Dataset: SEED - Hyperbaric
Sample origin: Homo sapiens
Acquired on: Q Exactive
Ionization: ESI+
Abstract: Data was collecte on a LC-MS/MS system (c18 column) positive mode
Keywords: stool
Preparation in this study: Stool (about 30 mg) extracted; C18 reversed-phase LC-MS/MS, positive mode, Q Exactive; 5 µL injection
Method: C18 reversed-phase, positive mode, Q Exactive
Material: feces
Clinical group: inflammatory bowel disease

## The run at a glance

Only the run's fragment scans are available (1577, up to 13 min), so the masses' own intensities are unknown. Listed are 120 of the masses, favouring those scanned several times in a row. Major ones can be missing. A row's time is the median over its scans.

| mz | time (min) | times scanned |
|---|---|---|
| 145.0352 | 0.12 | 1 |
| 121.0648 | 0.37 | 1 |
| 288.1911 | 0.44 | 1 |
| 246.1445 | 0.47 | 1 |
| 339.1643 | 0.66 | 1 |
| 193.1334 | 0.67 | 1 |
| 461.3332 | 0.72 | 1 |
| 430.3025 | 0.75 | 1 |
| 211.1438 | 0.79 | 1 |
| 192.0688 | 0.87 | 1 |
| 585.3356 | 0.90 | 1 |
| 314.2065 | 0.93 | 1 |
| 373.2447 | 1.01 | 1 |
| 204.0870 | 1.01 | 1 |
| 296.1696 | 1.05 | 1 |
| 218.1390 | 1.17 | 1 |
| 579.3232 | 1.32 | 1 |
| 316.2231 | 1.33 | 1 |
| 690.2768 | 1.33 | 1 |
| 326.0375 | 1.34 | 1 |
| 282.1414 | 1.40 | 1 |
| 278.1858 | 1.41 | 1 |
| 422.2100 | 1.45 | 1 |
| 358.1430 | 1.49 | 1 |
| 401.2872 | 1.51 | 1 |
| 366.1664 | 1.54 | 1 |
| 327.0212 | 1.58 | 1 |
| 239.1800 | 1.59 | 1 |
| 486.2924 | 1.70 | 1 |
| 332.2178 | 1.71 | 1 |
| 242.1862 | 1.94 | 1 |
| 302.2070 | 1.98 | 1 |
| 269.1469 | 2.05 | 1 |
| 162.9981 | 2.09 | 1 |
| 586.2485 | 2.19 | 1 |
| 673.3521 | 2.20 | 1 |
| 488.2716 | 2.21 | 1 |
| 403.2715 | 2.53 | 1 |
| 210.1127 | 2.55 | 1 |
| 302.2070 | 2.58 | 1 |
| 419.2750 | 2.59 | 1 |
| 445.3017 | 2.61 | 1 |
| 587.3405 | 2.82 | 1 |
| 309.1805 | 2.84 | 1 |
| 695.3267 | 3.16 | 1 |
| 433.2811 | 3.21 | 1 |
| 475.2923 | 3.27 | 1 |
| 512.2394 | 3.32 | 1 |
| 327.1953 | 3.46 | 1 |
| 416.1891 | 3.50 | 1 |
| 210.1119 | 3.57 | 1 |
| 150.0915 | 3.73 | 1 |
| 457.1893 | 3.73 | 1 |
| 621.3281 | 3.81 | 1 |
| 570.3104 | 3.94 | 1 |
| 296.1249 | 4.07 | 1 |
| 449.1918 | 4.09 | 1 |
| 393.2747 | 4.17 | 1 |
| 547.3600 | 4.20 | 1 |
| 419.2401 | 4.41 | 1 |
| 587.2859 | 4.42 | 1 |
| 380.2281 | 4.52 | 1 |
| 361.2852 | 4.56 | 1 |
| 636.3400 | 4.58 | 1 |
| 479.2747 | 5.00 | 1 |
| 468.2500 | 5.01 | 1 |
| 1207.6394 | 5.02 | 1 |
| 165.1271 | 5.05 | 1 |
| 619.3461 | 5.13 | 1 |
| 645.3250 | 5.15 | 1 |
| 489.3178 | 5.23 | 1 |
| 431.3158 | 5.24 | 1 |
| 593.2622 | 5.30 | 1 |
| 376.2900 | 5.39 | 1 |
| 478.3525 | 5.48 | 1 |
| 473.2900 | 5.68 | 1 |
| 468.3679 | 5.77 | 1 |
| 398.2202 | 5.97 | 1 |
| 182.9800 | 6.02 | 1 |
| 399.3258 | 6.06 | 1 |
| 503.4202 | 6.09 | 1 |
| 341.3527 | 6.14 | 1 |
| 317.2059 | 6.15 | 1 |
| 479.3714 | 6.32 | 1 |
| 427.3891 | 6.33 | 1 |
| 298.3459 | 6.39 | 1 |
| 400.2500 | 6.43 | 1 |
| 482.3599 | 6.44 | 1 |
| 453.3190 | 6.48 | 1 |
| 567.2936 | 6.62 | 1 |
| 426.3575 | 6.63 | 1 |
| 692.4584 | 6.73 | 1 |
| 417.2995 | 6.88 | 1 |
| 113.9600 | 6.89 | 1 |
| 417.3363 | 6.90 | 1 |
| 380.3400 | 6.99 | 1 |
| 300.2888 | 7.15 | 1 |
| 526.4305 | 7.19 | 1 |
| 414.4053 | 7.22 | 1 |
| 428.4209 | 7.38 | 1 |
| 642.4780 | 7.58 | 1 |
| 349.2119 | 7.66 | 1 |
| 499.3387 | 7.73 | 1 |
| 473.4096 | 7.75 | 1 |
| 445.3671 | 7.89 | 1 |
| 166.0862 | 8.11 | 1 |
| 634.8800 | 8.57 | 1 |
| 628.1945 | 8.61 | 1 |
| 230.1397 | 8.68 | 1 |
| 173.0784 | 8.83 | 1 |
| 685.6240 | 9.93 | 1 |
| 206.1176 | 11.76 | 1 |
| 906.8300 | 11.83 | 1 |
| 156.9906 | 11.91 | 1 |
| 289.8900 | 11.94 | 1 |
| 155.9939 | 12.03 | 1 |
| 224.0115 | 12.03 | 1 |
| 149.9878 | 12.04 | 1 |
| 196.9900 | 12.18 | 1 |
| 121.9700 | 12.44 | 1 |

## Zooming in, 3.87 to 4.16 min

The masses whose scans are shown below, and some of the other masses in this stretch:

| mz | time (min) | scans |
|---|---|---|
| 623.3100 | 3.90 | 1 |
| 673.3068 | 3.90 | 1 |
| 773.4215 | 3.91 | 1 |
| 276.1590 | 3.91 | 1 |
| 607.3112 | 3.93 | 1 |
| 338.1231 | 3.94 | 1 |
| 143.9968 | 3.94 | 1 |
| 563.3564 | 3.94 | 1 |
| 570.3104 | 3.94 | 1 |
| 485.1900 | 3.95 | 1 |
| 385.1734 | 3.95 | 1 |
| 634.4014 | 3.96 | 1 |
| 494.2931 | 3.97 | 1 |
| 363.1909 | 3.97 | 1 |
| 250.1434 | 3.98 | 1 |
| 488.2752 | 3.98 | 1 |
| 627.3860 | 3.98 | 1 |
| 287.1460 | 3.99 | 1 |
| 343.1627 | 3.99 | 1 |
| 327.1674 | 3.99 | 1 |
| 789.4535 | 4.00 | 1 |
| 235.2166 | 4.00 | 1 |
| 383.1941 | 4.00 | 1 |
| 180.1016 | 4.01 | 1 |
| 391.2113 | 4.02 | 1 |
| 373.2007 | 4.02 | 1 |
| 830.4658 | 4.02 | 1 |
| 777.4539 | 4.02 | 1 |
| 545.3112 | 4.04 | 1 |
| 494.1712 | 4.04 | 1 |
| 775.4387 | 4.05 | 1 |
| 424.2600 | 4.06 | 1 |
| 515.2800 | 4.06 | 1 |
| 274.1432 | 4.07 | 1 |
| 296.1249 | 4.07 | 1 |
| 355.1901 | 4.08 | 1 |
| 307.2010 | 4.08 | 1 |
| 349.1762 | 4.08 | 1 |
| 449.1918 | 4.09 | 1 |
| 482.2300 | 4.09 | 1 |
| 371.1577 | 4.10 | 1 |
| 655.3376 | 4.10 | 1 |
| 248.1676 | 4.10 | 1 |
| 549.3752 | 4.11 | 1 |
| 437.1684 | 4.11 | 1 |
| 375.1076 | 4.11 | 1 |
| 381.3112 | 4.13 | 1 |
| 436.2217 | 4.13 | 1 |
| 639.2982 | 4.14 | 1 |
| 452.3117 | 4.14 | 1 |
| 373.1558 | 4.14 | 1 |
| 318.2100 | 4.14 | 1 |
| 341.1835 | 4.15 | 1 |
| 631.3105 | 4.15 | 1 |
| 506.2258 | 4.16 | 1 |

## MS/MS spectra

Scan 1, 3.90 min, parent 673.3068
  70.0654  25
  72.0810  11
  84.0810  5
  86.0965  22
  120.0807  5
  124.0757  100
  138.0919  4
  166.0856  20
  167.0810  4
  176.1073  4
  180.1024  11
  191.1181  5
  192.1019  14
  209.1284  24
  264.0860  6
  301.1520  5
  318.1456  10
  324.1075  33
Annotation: By mass alone: 124.0757 C7H10NO+, 86.0965 C5H12N+, 72.0810 C4H10N+, 70.0654 C4H8N+.

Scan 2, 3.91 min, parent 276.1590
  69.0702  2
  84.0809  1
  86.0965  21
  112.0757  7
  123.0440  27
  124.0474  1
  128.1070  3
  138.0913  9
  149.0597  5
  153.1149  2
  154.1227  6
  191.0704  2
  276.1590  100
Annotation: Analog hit: Piperanine | O=C(C=CCCc1ccc2c(c1)OCO2)N1CCCCC1 | [M+H]+ | delta -12.0000 | -C. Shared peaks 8, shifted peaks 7. Likely C16H21NO3, observed as [M+H]+. The scaffold is a hypothesis.
Peaks:
  276.1590 C16H22NO3+ (precursor)
  191.0704 C11H11O3+ (C5H11N lost)
  154.1227 C9H16NO+
  149.0597 C9H9O2+
  138.0913 C8H12NO+
  128.1070 C7H14NO+
  123.0440 C7H7O2+
  112.0757 C6H10NO+
  86.0965 C5H12N+
  84.0809 C5H10N+
  69.0702 C5H9+

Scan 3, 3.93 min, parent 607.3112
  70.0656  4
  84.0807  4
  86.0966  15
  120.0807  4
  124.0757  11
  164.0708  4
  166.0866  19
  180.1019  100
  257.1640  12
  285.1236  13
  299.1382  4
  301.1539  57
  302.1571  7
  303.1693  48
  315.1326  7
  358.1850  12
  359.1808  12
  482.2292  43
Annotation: Likely formula C33H42N4O7 ([M+H]+, ion C33H43N4O7+). Class: Tetrapyrroles and derivatives.
Peaks:
  482.2292 C26H32N3O6+
  359.1808 C16H27N2O7+
  315.1326 C17H19N2O4+
  303.1693 C17H23N2O3+
  301.1539 C17H21N2O3+
  299.1382 C17H19N2O3+
  285.1236 C16H17N2O3+
  257.1640 C16H21N2O+
  180.1019 C10H14NO2+
  166.0866 C9H12NO2+
  164.0708 C9H10NO2+
  124.0757 C7H10NO+
  120.0807 C8H10N+
  86.0966 C5H12N+

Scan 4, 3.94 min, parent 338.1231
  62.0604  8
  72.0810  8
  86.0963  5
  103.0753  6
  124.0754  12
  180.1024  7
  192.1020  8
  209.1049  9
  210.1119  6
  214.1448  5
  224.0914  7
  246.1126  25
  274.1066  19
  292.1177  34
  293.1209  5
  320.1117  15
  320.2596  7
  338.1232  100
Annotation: Likely formula C16H19NO7 ([M+H]+, ion C16H20NO7+).
Peaks:
  338.1232 C16H20NO7+ (precursor)
  320.1117 C16H18NO6+ (H2O lost)
  292.1177 C15H18NO5+ (CH2O2 lost)
  274.1066 C15H16NO4+ (CH2O2 + H2O lost)
  246.1126 C14H16NO3+ (C2H4O4 lost)
  224.0914 C11H14NO4+
  210.1119 C11H16NO3+
  209.1049 C11H15NO3+•
  192.1020 C11H14NO2+
  180.1024 C10H14NO2+
  124.0754 C7H10NO+
  103.0753 C5H11O2+
  86.0963 C5H12N+
  72.0810 C4H10N+
  62.0604 C2H8NO+

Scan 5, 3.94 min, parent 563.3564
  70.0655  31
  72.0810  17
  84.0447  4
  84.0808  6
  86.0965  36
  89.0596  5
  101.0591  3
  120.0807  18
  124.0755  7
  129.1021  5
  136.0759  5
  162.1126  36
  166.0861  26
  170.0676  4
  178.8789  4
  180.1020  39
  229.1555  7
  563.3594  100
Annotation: By mass alone: 162.1126 C7H16NO3+, 136.0759 C8H10NO+, 129.1021 C6H13N2O+, 120.0807 C8H10N+, 89.0596 C4H9O2+, 86.0965 C5H12N+, 84.0808 C5H10N+, 84.0447 C4H6NO+, 72.0810 C4H10N+, 70.0655 C4H8N+.

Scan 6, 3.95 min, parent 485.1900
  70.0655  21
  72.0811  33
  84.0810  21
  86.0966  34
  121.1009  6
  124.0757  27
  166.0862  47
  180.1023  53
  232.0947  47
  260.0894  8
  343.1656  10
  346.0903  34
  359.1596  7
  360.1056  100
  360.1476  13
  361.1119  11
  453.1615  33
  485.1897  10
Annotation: By mass alone: 124.0757 C7H10NO+, 121.1009 C9H13+, 86.0966 C5H12N+, 84.0810 C5H10N+, 72.0811 C4H10N+, 70.0655 C4H8N+.

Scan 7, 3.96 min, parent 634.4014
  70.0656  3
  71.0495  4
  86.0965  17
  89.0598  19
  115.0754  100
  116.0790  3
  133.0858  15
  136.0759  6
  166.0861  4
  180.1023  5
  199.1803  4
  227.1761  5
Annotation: Likely formula C28H56O14 ([M+NH4]+, ion C28H60NO14+).
Structure candidates for C28H56O14 [M+NH4]+, most likely first:
  CCCC(=O)OCCOCCOCCOCCOCCOCCOCCOCCOCCOCCOCCOCCO, p=0.48
  CC(C)C(=O)OCCOCCOCCOCCOCCOCCOCCOCCOCCOCCOCCOCCO (in silico), p=0.04
  other, p=0.48
Peaks:
  180.1023 C10H14NO2+
  166.0861 C9H12NO2+
  133.0858 C6H13O3+
  115.0754 C6H11O2+
  89.0598 C4H9O2+

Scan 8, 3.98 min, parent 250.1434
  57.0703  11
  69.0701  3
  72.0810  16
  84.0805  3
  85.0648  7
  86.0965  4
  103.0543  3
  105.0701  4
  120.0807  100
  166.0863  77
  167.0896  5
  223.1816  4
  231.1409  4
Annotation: The ion is C14H20NO3+. Class: Carboxylic acids and derivatives.
Peaks:
  166.0863 C9H12NO2+ (C5H8O lost)
  120.0807 C8H10N+
  105.0701 C8H9+
  85.0648 C5H9O+
  72.0810 C4H10N+
  57.0703 C4H9+

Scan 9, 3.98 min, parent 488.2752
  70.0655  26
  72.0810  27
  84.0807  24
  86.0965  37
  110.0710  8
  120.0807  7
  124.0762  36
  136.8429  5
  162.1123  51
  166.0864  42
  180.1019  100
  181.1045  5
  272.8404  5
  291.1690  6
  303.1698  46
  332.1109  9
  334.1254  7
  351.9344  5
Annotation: By mass alone: 162.1123 C7H16NO3+, 124.0762 C7H10NO+, 120.0807 C8H10N+, 110.0710 C5H8N3+, 86.0965 C5H12N+, 84.0807 C5H10N+, 72.0810 C4H10N+, 70.0655 C4H8N+. Formula candidates: C26H38N3O6+ 0.35.

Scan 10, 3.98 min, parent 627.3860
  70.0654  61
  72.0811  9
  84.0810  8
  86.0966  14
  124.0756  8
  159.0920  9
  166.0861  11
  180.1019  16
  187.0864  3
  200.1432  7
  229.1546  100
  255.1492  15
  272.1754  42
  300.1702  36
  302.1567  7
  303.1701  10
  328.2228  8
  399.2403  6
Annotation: Likely formula C33H50N6O6 ([M+H]+, ion C33H51N6O6+). Class: Polypeptides.
Peaks:
  328.2228 C16H30N3O4+
  303.1701 C17H23N2O3+
  300.1702 C17H22N3O2+
  272.1754 C16H22N3O+
  255.1492 C16H19N2O+
  229.1546 C11H21N2O3+
  200.1432 C14H18N+
  180.1019 C10H14NO2+
  166.0861 C9H12NO2+
  159.0920 C10H11N2+
  124.0756 C7H10NO+
  86.0966 C5H12N+
  84.0810 C5H10N+
  72.0811 C4H10N+
  70.0654 C4H8N+

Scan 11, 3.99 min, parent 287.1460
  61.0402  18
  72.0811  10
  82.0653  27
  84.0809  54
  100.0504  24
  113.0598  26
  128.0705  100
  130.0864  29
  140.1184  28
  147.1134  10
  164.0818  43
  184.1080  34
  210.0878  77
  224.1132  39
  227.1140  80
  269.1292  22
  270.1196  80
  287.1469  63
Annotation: Best ion formula, uncertain: C10H19N6O4+.
Peaks:
  287.1469 C10H19N6O4+ (precursor)
  270.1196 C10H16N5O4+ (NH3 lost)
  227.1140 C9H15N4O3+ (CH4N2O lost)
  210.0878 C9H12N3O3+ (CH7N3O lost)
  184.1080 C8H14N3O2+
  164.0818 C8H10N3O+
  147.1134 C6H15N2O2+
  140.1184 C7H14N3+
  130.0864 C6H12NO2+
  128.0705 C6H10NO2+
  113.0598 C6H9O2+
  100.0504 C3H6N3O+
  84.0809 C5H10N+
  82.0653 C5H8N+
  72.0811 C4H10N+

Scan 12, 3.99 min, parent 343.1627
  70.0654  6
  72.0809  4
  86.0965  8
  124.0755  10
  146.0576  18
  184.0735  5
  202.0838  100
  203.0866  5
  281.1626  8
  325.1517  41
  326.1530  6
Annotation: Mass differences fit H2O to 325.1517. By mass alone: 124.0755 C7H10NO+, 86.0965 C5H12N+, 70.0654 C4H8N+. Formula candidates: C17H24N2NaO4+ 0.46.

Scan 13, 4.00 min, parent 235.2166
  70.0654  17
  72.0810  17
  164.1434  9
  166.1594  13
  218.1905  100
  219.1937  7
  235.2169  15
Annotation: Likely formula C15H26N2 ([M+H]+, ion C15H27N2+).
Peaks:
  235.2169 C15H27N2+ (precursor)
  218.1905 C15H24N+ (NH3 lost)
  166.1594 C11H20N+ (C4H7N lost)
  164.1434 C11H18N+ (C4H9N lost)
  72.0810 C4H10N+
  70.0654 C4H8N+

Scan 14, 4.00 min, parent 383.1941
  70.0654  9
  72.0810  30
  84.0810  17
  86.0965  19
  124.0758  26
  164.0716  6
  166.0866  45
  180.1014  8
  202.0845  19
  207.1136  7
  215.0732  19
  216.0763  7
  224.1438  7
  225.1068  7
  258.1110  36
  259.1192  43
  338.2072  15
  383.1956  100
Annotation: By mass alone: 124.0758 C7H10NO+, 86.0965 C5H12N+, 84.0810 C5H10N+, 72.0810 C4H10N+, 70.0654 C4H8N+.

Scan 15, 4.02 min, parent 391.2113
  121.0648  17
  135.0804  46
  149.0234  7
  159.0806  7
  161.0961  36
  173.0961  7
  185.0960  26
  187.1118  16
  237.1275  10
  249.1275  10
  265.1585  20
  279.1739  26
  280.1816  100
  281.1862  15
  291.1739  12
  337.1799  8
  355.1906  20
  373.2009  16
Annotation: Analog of Methylprednisolone (CC1=C2CC(=O)C=CC2(C)C2C(O)CC3(C)C(CCC3(O)C(=O)CO)C2C1); mass difference +15.9949, +O. 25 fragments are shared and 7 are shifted. Ion C22H31O6+, neutral C22H30O6. Treat the relationship as a lead only.
Peaks:
  373.2009 C22H29O5+ (H2O lost)
  355.1906 C22H27O4+ (2 H2O lost)
  337.1799 C22H25O3+ (3 H2O lost)
  291.1739 C21H23O+
  280.1816 C20H24O+•
  279.1739 C20H23O+
  265.1585 C19H21O+
  187.1118 C13H15O+
  185.0960 C13H13O+
  173.0961 C12H13O+
  161.0961 C11H13O+
  159.0806 C11H11O+
  135.0804 C9H11O+
  121.0648 C8H9O+

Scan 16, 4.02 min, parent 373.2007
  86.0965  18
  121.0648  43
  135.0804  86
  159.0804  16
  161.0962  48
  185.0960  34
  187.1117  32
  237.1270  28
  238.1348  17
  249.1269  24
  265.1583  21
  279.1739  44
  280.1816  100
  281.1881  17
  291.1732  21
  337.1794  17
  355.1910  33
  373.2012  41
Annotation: Mass differences fit H2O to 355.1910, 2 H2O to 337.1794. By mass alone: 135.0804 C9H11O+, 121.0648 C8H9O+, 86.0965 C5H12N+.

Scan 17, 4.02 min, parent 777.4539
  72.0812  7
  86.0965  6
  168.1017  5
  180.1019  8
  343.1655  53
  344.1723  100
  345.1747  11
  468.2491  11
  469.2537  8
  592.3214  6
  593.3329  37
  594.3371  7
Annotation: By mass alone: 86.0965 C5H12N+, 72.0812 C4H10N+.

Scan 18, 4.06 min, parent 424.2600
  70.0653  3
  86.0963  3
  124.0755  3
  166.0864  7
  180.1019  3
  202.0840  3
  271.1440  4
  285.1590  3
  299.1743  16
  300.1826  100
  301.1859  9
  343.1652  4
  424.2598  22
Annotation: Formula candidates: C25H34N3O3+ 0.23.

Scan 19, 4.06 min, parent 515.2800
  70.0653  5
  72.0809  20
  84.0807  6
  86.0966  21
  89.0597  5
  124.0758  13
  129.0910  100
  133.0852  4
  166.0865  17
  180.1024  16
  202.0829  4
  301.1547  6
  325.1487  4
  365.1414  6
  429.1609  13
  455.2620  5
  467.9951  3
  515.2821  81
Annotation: By mass alone: 129.0910 C7H13O2+, 124.0758 C7H10NO+, 89.0597 C4H9O2+, 86.0966 C5H12N+, 84.0807 C5H10N+, 72.0809 C4H10N+, 70.0653 C4H8N+. Formula candidates: C21H43N2O12+ 0.25.

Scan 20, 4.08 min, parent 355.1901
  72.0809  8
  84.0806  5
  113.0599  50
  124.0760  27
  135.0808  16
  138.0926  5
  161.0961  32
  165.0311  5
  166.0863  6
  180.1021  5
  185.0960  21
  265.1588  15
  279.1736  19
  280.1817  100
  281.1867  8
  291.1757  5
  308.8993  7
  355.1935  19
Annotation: The ion is C22H27O4+. Class: Steroids and steroid derivatives.
Peaks:
  355.1935 C22H27O4+ (precursor)
  291.1757 C21H23O+ (CH2O2 + H2O lost)
  280.1817 C20H24O+•
  279.1736 C20H23O+ (C2H4O3 lost)
  265.1588 C19H21O+ (C3H6O3 lost)
  185.0960 C13H13O+
  161.0961 C11H13O+
  135.0808 C9H11O+
  113.0599 C6H9O2+

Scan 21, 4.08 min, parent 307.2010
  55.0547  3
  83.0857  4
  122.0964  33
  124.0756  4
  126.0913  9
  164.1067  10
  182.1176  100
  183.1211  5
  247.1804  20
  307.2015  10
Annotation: Likely formula C17H26N2O3 ([M+H]+, ion C17H27N2O3+).
Peaks:
  307.2015 C17H27N2O3+ (precursor)
  247.1804 C15H23N2O+ (C2H4O2 lost)
  182.1176 C10H16NO2+
  164.1067 C10H14NO+
  126.0913 C7H12NO+
  122.0964 C8H12N+
  83.0857 C6H11+

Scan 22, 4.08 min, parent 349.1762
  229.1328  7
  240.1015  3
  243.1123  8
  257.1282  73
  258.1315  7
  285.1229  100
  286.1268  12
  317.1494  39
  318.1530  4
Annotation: Likely formula C18H24N2O5 ([M+H]+, ion C18H25N2O5+).
Peaks:
  317.1494 C17H21N2O4+ (CH4O lost)
  285.1229 C16H17N2O3+
  257.1282 C15H17N2O2+ (C3H8O3 lost)
  243.1123 C14H15N2O2+
  229.1328 C14H17N2O+

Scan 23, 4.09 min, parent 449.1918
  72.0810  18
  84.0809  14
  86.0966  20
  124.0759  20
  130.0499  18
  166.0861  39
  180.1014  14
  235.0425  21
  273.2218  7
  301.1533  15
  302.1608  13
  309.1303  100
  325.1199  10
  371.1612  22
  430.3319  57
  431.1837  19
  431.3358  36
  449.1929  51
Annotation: By mass alone: 130.0499 C5H8NO3+, 124.0759 C7H10NO+, 86.0966 C5H12N+, 84.0809 C5H10N+, 72.0810 C4H10N+.

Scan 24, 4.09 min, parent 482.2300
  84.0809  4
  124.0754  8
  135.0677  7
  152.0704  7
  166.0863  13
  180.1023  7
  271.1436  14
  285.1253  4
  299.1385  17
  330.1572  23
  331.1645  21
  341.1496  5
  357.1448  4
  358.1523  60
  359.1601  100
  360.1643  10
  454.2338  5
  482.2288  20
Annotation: Likely formula C26H31N3O6 ([M+H]+, ion C26H32N3O6+). Class: Tetrapyrroles and derivatives.
Peaks:
  482.2288 C26H32N3O6+ (precursor)
  454.2338 C25H32N3O5+ (CO lost)
  359.1601 C19H23N2O5+
  358.1523 C19H22N2O5+•
  341.1496 C19H21N2O4+
  331.1645 C18H23N2O4+
  330.1572 C18H22N2O4+•
  299.1385 C17H19N2O3+
  271.1436 C16H19N2O2+
  180.1023 C10H14NO2+
  166.0863 C9H12NO2+
  152.0704 C8H10NO2+
  124.0754 C7H10NO+

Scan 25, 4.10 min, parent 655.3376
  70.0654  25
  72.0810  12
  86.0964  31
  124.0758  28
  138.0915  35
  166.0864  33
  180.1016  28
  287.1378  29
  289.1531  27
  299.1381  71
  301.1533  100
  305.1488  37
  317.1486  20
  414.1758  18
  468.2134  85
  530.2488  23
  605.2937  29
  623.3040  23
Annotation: By mass alone: 138.0915 C8H12NO+, 124.0758 C7H10NO+, 86.0964 C5H12N+, 72.0810 C4H10N+, 70.0654 C4H8N+.

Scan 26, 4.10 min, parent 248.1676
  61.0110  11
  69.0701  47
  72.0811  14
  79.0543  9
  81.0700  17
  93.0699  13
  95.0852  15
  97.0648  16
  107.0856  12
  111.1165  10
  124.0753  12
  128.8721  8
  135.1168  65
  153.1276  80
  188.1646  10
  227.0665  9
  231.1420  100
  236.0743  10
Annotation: The ion is C12H26NO2S+.
Structure candidates, most likely first:
  NCCSCCCCCCCCCC(=O)O as [M+H]+ (in silico), p=0.07
  CCCCCCCC1CC(=O)OCCS1 as [M+NH4]+ (in silico), p=0.04
  other, p=0.89
Peaks:
  231.1420 C12H23O2S+ (NH3 lost)
  188.1646 C10H22NO2+ (C2H4S lost)
  153.1276 C10H17O+
  135.1168 C10H15+
  124.0753 C7H10NO+
  111.1165 C8H15+
  107.0856 C8H11+
  97.0648 C6H9O+
  95.0852 C7H11+
  93.0699 C7H9+
  81.0700 C6H9+
  79.0543 C6H7+
  72.0811 C4H10N+
  69.0701 C5H9+
  61.0110 C2H5S+

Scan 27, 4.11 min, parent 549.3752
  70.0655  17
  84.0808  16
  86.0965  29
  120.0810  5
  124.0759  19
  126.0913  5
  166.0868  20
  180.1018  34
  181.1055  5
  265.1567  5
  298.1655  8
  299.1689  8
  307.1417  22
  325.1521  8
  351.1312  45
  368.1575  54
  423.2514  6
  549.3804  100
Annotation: By mass alone: 166.0868 C9H12NO2+, 126.0913 C7H12NO+, 124.0759 C7H10NO+, 120.0810 C8H10N+, 86.0965 C5H12N+, 84.0808 C5H10N+, 70.0655 C4H8N+.

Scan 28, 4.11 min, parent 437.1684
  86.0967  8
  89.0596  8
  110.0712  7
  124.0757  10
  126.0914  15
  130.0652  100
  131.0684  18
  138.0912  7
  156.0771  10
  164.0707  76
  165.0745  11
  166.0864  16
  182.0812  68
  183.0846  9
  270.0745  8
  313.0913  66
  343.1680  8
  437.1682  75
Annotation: By mass alone: 138.0912 C8H12NO+, 130.0652 C9H8N+, 126.0914 C7H12NO+, 124.0757 C7H10NO+, 110.0712 C5H8N3+, 89.0596 C4H9O2+, 86.0967 C5H12N+.

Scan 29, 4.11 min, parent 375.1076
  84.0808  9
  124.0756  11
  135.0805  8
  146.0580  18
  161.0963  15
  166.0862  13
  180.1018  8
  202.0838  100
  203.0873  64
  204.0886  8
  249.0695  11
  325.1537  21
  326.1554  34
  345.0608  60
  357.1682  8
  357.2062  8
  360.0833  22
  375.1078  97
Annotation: Likely formula C19H18O8 ([M+H]+, ion C19H19O8+). Class: Flavonoids.
Structure candidates for C19H18O8 [M+H]+, most likely first:
  Ternatin, COc1cc(-c2oc3c(OC)c(OC)cc(O)c3c(=O)c2OC)ccc1O, p=0.15
  Calycopterin, COc1c(OC)c(O)c2c(=O)c(OC)c(-c3ccc(O)cc3)oc2c1OC, p=0.10
  8-Methoxycirsilineol, COc1cc(-c2cc(=O)c3c(O)c(OC)c(OC)c(OC)c3o2)ccc1O, p=0.05
  COc1c(OC)c(O)c2c(=O)c(OC)c(-c3cccc(O)c3)oc2c1OC, p=0.04
  Hymenoxin, COc1ccc(-c2cc(=O)c3c(O)c(OC)c(O)c(OC)c3o2)cc1OC, p=0.04
  other, p=0.62
Peaks:
  375.1078 C19H19O8+ (precursor)
  360.0833 C18H16O8+•
  345.0608 C17H13O8+ (C2H6 lost)
  161.0963 C11H13O+
  135.0805 C9H11O+

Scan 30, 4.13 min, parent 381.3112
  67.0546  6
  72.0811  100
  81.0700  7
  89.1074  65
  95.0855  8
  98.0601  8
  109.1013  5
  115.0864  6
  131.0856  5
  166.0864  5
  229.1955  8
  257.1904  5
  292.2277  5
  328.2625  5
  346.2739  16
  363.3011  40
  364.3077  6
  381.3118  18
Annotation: Likely formula C22H40N2O3 ([M+H]+, ion C22H41N2O3+).
Structure candidates for C22H40N2O3 [M+H]+, most likely first:
  CCCCCC(O)C=CC1CCC(=O)C1CCCCC(=O)NCCCCN (in silico), p=0.11
  other, p=0.89
Peaks:
  381.3118 C22H41N2O3+ (precursor)
  363.3011 C22H39N2O2+ (H2O lost)
  346.2739 C22H36NO2+ (H2O + NH3 lost)
  328.2625 C22H34NO+ (2 H2O + NH3 lost)
  292.2277 C18H30NO2+ (C4H11NO lost)
  166.0864 C9H12NO2+
  131.0856 C10H11+
  115.0864 C5H11N2O+
  109.1013 C8H13+
  98.0601 C5H8NO+
  95.0855 C7H11+
  89.1074 C4H13N2+
  81.0700 C6H9+
  72.0811 C4H10N+
  67.0546 C5H7+

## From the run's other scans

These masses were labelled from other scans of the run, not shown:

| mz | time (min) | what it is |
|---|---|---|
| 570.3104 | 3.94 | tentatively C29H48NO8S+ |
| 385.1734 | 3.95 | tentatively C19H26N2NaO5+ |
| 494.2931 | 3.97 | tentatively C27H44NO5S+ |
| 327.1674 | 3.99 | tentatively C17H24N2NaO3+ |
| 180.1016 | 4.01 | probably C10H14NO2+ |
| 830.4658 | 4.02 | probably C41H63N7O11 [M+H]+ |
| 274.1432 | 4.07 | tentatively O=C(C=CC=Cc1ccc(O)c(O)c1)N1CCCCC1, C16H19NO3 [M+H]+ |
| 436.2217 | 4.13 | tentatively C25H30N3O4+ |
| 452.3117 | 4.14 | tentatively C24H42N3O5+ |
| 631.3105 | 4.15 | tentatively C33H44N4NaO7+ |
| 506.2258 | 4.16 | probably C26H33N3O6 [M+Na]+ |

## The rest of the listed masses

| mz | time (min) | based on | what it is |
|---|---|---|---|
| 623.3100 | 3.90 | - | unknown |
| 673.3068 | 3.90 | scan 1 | unknown |
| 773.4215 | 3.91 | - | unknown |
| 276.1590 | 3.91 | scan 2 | probably C16H21NO3 [M+H]+ |
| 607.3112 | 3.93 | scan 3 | probably C33H42N4O7 [M+H]+ |
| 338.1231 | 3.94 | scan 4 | probably C16H19NO7 [M+H]+ |
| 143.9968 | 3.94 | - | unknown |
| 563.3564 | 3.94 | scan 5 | unknown |
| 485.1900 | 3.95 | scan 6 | unknown |
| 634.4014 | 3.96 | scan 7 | probably C28H56O14 [M+NH4]+ |
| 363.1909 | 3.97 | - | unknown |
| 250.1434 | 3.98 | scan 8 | C14H20NO3+ |
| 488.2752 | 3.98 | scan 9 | unknown |
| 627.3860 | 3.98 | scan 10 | probably C33H50N6O6 [M+H]+ |
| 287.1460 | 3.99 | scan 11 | tentatively C10H19N6O4+ |
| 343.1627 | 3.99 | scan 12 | unknown |
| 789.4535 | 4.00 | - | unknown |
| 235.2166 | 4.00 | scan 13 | probably C15H26N2 [M+H]+ |
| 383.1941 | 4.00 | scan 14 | unknown |
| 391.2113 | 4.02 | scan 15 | C22H31O6+ |
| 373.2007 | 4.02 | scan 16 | unknown |
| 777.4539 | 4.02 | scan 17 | unknown |
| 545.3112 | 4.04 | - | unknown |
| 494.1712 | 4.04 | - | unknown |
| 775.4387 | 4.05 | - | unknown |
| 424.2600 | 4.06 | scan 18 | unknown |
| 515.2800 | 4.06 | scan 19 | unknown |
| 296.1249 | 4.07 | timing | probably [M+Na]+ of the molecule that gives 274.1432 (tentatively O=C(C=CC=Cc1ccc(O)c(O)c1)N1CCCCC1) |
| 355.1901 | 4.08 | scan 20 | C22H27O4+ |
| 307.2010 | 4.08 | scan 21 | probably C17H26N2O3 [M+H]+ |
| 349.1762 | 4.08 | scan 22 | probably C18H24N2O5 [M+H]+ |
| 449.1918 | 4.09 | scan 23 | unknown |
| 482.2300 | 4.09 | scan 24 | probably C26H31N3O6 [M+H]+ |
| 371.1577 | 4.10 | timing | probably [M+Na]+ of the molecule that gives 349.1762 (C18H24N2O5) |
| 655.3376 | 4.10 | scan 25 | unknown |
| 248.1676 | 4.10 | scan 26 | C12H26NO2S+ |
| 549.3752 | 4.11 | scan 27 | unknown |
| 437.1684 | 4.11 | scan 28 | unknown |
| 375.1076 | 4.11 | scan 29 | probably C19H18O8 [M+H]+ |
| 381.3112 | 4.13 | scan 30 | probably C22H40N2O3 [M+H]+ |
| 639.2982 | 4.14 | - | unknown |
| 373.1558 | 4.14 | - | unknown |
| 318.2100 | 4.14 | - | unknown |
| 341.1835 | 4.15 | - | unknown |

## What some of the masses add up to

- At 4.07 min, 2 masses probably come from one molecule, tentatively O=C(C=CC=Cc1ccc(O)c(O)c1)N1CCCCC1 (C16H19NO3): 274.1432 [M+H]+ and 296.1249 [M+Na]+.
- At 4.08 min, 2 masses probably come from one molecule, C18H24N2O5: 349.1762 [M+H]+ and 371.1577 [M+Na]+.